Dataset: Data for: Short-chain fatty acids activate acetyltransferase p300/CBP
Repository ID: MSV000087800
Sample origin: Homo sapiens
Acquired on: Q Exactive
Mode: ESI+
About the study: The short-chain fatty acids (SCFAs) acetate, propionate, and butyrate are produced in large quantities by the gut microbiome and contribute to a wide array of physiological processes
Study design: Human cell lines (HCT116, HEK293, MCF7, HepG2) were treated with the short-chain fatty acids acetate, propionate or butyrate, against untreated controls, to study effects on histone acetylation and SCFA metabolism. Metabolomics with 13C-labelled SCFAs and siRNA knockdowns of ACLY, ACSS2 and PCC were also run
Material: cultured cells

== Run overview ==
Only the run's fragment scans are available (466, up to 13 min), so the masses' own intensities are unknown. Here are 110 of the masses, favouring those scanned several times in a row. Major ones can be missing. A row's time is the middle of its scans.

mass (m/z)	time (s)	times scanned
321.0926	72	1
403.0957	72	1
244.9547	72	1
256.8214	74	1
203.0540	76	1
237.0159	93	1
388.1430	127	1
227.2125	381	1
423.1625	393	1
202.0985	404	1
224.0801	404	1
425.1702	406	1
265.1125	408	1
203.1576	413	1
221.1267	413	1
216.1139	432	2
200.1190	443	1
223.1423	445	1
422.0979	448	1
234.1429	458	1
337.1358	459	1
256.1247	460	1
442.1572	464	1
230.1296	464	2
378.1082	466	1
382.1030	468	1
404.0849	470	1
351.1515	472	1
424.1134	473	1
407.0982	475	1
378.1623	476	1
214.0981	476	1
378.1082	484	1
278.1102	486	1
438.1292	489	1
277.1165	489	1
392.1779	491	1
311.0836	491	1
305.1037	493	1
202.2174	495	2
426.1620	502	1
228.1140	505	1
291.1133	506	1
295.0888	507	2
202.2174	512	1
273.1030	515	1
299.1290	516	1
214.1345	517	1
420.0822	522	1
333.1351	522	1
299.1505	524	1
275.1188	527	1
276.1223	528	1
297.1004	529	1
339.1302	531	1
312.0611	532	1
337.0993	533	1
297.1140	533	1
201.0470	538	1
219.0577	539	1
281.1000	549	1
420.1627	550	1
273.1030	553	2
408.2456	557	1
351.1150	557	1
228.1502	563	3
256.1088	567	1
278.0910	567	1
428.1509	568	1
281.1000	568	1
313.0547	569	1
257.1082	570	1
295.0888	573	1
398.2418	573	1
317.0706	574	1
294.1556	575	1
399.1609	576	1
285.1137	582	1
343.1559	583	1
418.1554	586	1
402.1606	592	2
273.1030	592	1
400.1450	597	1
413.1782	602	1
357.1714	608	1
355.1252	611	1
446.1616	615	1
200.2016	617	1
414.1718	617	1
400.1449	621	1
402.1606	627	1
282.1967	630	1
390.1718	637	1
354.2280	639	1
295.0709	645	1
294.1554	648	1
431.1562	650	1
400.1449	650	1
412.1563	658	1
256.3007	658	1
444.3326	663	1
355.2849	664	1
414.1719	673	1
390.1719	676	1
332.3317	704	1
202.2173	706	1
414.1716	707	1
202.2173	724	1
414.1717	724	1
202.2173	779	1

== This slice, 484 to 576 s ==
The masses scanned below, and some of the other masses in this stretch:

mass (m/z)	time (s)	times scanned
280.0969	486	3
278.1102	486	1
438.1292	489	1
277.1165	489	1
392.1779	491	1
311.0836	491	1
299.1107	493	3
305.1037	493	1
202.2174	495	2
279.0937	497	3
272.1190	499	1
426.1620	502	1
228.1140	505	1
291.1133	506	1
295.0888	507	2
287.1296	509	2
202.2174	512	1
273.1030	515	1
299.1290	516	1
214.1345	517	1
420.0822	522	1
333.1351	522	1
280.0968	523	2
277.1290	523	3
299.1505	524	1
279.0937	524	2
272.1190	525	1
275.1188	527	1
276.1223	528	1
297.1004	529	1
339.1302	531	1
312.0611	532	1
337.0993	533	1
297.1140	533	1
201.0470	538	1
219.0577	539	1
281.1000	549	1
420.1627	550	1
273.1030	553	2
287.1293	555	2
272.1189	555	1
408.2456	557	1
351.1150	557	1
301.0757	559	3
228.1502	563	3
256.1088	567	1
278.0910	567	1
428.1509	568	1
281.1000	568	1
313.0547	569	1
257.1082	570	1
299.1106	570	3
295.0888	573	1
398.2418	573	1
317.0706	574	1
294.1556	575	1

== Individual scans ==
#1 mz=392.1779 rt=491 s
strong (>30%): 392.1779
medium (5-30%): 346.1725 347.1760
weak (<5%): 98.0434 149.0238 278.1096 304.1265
Losses from the precursor: CH2O2 to 346.1725. Low-mass fragments fit 149.0238 C8H5O3+.

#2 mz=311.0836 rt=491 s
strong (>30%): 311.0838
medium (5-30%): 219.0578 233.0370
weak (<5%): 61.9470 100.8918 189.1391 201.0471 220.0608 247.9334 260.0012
Losses from the precursor: C6H6 to 233.0370. Formula candidates: C18H16O3P+, score 0.35; C19H16ClO2+, score 0.10.

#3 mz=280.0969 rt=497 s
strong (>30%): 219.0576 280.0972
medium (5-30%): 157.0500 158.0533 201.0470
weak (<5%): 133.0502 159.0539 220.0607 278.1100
Tentative composition C18H16OP+. What was isolated is the M+1 isotope of that ion.

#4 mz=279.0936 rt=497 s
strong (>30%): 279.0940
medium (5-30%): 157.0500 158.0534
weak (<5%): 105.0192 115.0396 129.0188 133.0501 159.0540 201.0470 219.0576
Tentative composition C18H16OP+.

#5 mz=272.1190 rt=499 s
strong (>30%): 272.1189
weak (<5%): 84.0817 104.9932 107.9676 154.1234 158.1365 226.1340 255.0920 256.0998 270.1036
Tentative composition C18H14N3+.

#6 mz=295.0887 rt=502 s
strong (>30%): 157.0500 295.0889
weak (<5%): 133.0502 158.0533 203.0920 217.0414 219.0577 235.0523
Tentative composition C18H16O2P+. This scan alone may not settle the call.

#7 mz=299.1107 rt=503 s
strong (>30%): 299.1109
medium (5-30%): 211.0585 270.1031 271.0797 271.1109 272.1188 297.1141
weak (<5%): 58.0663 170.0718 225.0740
Composition C12H20NaO7+; not identified further.

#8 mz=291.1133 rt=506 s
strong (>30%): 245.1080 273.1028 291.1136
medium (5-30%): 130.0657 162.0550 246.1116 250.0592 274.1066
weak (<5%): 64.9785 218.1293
Likely formula C18H14N2O2 ([M+H]+, ion C18H15N2O2+).
Fragment ions: 291.1136 C18H15N2O2+ (precursor); 273.1028 C18H13N2O+ loss of H2O; 245.1080 C17H13N2+ loss of CH2O2; 162.0550 C9H8NO2+; 130.0657 C9H8N+

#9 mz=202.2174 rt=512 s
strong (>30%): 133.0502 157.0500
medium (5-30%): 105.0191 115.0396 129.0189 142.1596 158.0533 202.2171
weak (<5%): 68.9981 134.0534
Tentative composition C12H28NO+. The call may need more than this one scan. Much of the strong signal is not assigned to this ion.

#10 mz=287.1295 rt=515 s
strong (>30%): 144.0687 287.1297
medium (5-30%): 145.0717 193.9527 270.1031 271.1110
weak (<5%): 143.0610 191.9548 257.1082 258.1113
Tentative composition C18H15N4+.
Fragment ions: 287.1297 C18H15N4+ (precursor); 271.1110 C18H13N3+•; 270.1031 C18H12N3+ loss of NH3; 144.0687 C9H8N2+•; 143.0610 C9H7N2+

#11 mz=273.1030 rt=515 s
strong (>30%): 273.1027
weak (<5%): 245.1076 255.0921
Likely formula C18H12N2O ([M+H]+, ion C18H13N2O+).
Fragment ions: 273.1027 C18H13N2O+ (precursor); 255.0921 C18H11N2+ loss of H2O; 245.1076 C17H13N2+ loss of CO
Chance of each structure for C18H12N2O [M+H]+: 5,7-dihydroindolo[2,3-b]carbazol-6-ol, Oc1c2[nH]c3ccccc3c2cc2c1[nH]c1ccccc12 (0.24); 11,12-dihydroindolo[2,3-a]carbazol-5-ol, Oc1cc2c3ccccc3[nH]c2c2[nH]c3ccccc3c12 (0.22); O=C1C2=C3Nc4ccccc4C3C=CN2c2ccccc21 (0.14); 3-(quinolin-8-ylmethylidene)-1H-indol-2-one, O=C1Nc2ccccc2C1=Cc1cccc2cccnc12 (0.05); not listed (0.35)

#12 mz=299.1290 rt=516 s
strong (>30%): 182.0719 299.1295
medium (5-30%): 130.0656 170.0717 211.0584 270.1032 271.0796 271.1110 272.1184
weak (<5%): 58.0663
Losses from the precursor: HCN to 272.1184. Low-mass fragments fit 170.0717 C10H8N3+, 130.0656 C9H8N+. Possible markers: 130.0656 (indole methylene). Formula candidates: C11H19N6O2S+, score 0.10.

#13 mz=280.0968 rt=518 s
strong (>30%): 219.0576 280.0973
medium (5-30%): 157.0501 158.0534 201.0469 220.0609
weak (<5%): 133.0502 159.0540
Tentative composition C18H16OP+. What was isolated is the M+1 isotope of that ion.

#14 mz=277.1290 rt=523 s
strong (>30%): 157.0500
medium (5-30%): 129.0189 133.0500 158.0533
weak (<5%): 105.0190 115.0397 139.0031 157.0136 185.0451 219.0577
Putatively Triethyl citrate (C12H20O7, [M+H]+): C(C(=O)OCC)C(O)(CC(=O)OCC)C(=O)OCC.
Fragment ions: 133.0500 C5H9O4+; 129.0189 C5H5O4+; 115.0397 C5H7O3+; 105.0190 C3H5O4+

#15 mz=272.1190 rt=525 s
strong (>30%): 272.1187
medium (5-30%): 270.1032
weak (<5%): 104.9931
Tentative composition C18H14N3+.

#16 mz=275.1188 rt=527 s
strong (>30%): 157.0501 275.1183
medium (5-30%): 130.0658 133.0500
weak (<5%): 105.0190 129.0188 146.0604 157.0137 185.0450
Low-mass fragments fit 130.0658 C9H8N+. Possible markers: 130.0658 (indole methylene).

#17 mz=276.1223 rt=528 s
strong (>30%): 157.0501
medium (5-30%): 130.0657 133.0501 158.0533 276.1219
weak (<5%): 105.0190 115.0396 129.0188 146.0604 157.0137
Tentative composition C13H19NNaO4+.
Fragment ions: 276.1219 C13H19NNaO4+ (precursor); 146.0604 C9H8NO+; 133.0501 C5H9O4+; 130.0657 C9H8N+; 129.0188 C5H5O4+

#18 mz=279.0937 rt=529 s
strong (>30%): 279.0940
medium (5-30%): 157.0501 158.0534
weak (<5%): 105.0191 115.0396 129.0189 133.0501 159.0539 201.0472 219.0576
Tentative composition C18H16OP+.

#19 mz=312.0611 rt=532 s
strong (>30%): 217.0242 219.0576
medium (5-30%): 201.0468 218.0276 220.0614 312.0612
Tentative composition C17H15NOPS+. Much of the strong signal is not assigned to this ion.

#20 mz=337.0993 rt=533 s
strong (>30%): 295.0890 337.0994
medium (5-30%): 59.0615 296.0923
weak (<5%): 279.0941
Losses from the precursor: C2H2O to 295.0890. Formula candidates: C20H18O3P+, score 0.15.

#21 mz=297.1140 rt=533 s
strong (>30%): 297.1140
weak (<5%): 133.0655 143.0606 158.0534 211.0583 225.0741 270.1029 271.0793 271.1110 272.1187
Losses from the precursor: HCN to 270.1029. Low-mass fragments fit 143.0606 C9H7N2+.

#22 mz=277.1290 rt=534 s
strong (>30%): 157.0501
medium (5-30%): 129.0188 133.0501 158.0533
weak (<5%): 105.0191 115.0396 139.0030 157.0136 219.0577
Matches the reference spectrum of Triethyl citrate. Formula C12H20O7, ion [M+H]+, structure CCOC(=O)CC(O)(CC(=O)OCC)C(=O)OCC.
Fragment ions: 133.0501 C5H9O4+; 129.0188 C5H5O4+; 115.0396 C5H7O3+; 105.0191 C3H5O4+

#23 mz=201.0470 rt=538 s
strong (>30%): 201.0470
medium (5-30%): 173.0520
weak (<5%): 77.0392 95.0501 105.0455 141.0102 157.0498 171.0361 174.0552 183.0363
Likely formula C12H9OP ([M+H]+, ion C12H10OP+).
Chance of each structure: Diphenylphosphinic acid, O=P(O)(c1ccccc1)c1ccccc1 as [M+H-H2O]+ (0.07); O=C1C=CC(=Pc2ccccc2)C=C1 as [M+H]+ (in silico) (0.05); O=P1(c2ccccc2)c2ccccc21 as [M+H]+ (in silico) (0.03); O=c1cccccc1-c1ccccp1 as [M+H]+ (in silico) (0.03); not listed (0.82)

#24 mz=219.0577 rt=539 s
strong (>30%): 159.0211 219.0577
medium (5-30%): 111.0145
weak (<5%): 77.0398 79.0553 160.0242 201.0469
Tentative composition C12H12O2P+.

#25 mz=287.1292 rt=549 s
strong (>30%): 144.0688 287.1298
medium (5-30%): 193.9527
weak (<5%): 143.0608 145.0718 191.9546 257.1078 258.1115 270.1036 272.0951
Tentative composition C18H15N4+.
Fragment ions: 287.1298 C18H15N4+ (precursor); 270.1036 C18H12N3+ loss of NH3; 144.0688 C9H8N2+•; 143.0608 C9H7N2+

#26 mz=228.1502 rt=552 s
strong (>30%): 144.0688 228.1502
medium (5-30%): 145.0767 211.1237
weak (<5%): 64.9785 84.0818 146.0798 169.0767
Likely formula C14H17N3 ([M+H]+, ion C14H18N3+). Likely class: Quinolines and derivatives.
Fragment ions: 228.1502 C14H18N3+ (precursor); 211.1237 C14H15N2+ loss of NH3; 145.0767 C9H9N2+ loss of C5H9N; 144.0688 C9H8N2+•; 84.0818 C5H10N+

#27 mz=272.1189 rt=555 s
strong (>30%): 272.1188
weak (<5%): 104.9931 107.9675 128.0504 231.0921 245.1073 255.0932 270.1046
Tentative composition C18H14N3+.

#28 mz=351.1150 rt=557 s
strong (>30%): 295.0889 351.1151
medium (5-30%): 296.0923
Formula candidates: C21H20O3P+, score 0.20.

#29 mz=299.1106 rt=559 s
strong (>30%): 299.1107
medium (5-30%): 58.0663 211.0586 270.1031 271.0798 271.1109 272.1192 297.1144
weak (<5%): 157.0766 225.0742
Composition C12H20NaO7+; not identified further.

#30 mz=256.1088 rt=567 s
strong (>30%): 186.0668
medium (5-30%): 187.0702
Tentative composition C14H14N3O2+.
Fragment ions: 186.0668 C10H8N3O+ loss of C4H6O

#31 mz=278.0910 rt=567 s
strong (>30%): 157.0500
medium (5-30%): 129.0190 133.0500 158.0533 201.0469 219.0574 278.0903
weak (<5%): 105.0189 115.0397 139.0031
Low-mass fragments fit 133.0500 C5H9O4+, 129.0190 C5H5O4+. Formula candidates: C9H17N3O5P+, score 0.28.

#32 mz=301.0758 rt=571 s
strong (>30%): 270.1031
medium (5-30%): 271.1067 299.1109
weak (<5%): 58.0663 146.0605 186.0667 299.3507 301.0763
Tentative composition C18H15NaOP+. This ion alone may not settle the call.

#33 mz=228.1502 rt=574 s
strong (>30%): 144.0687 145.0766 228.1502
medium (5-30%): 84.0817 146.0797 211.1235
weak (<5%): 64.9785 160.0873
Likely formula C14H17N3 ([M+H]+, ion C14H18N3+). Likely class: Quinolines and derivatives.
Fragment ions: 228.1502 C14H18N3+ (precursor); 211.1235 C14H15N2+ loss of NH3; 145.0766 C9H9N2+ loss of C5H9N; 144.0687 C9H8N2+•; 84.0817 C5H10N+

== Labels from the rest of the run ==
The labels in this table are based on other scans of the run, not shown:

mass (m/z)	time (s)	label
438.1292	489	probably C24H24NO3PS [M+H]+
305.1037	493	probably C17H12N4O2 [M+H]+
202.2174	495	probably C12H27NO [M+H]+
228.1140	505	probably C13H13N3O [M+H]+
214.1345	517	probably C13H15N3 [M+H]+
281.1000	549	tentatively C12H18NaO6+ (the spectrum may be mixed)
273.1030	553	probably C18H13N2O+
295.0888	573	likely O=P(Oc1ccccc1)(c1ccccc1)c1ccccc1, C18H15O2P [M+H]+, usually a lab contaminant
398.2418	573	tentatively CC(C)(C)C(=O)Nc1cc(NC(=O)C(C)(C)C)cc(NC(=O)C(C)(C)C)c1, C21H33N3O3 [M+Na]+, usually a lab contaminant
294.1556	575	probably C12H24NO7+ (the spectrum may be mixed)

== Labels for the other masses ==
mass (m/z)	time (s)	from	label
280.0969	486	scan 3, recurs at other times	perhaps an isotope peak of C18H16OP+ (perhaps background, or a peak's tail)
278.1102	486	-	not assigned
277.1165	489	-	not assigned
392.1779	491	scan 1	not assigned
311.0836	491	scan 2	not assigned
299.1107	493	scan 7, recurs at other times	probably C12H20NaO7+ (perhaps background, or a peak's tail)
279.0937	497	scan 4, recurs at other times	tentatively C18H16OP+ (perhaps background, or a peak's tail)
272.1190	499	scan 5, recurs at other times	tentatively C18H14N3+ (perhaps background, or a peak's tail)
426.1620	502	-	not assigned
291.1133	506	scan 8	probably C18H14N2O2 [M+H]+
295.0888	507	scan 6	tentatively C18H16O2P+
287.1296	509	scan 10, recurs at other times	tentatively C18H15N4+ (perhaps background, or a peak's tail)
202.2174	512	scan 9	tentatively C12H28NO+ (the spectrum may be mixed)
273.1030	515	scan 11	probably C18H12N2O [M+H]+
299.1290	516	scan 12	not assigned
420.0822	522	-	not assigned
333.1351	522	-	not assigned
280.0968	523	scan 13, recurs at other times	perhaps an isotope peak of C18H16OP+ (perhaps background, or a peak's tail)
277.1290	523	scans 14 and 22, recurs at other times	putatively Triethyl citrate, C12H20O7 [M+H]+, usually a lab contaminant (perhaps background, or a peak's tail)
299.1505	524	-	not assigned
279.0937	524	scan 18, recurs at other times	tentatively C18H16OP+ (perhaps background, or a peak's tail)
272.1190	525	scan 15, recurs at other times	tentatively C18H14N3+ (perhaps background, or a peak's tail)
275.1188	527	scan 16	not assigned
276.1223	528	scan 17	tentatively C13H19NNaO4+
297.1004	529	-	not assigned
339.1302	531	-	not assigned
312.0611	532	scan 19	tentatively C17H15NOPS+ (the spectrum may be mixed)
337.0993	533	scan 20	not assigned
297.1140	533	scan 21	not assigned
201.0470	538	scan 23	probably C12H9OP [M+H]+
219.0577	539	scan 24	tentatively C12H12O2P+
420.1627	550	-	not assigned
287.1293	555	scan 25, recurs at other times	tentatively C18H15N4+ (perhaps background, or a peak's tail)
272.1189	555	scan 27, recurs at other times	tentatively C18H14N3+ (perhaps background, or a peak's tail)
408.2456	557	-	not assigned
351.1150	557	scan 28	not assigned
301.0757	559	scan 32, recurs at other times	tentatively C18H15NaOP+ (perhaps background, or a peak's tail)
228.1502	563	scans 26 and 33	probably C14H17N3 [M+H]+
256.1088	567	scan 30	tentatively C14H14N3O2+
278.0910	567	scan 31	not assigned
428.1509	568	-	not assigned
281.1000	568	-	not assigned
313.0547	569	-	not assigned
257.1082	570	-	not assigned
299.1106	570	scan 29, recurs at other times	probably C12H20NaO7+ (perhaps background, or a peak's tail)
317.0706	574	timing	probably [M+Na]+ of the molecule that gives 295.0888 (likely O=P(Oc1ccccc1)(c1ccccc1)c1ccccc1), usually a lab contaminant

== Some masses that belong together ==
- At 573 s, 2 masses probably come from one molecule, likely O=P(Oc1ccccc1)(c1ccccc1)c1ccccc1 (C18H15O2P), usually a lab contaminant: 295.0888 [M+H]+ and 317.0706 [M+Na]+.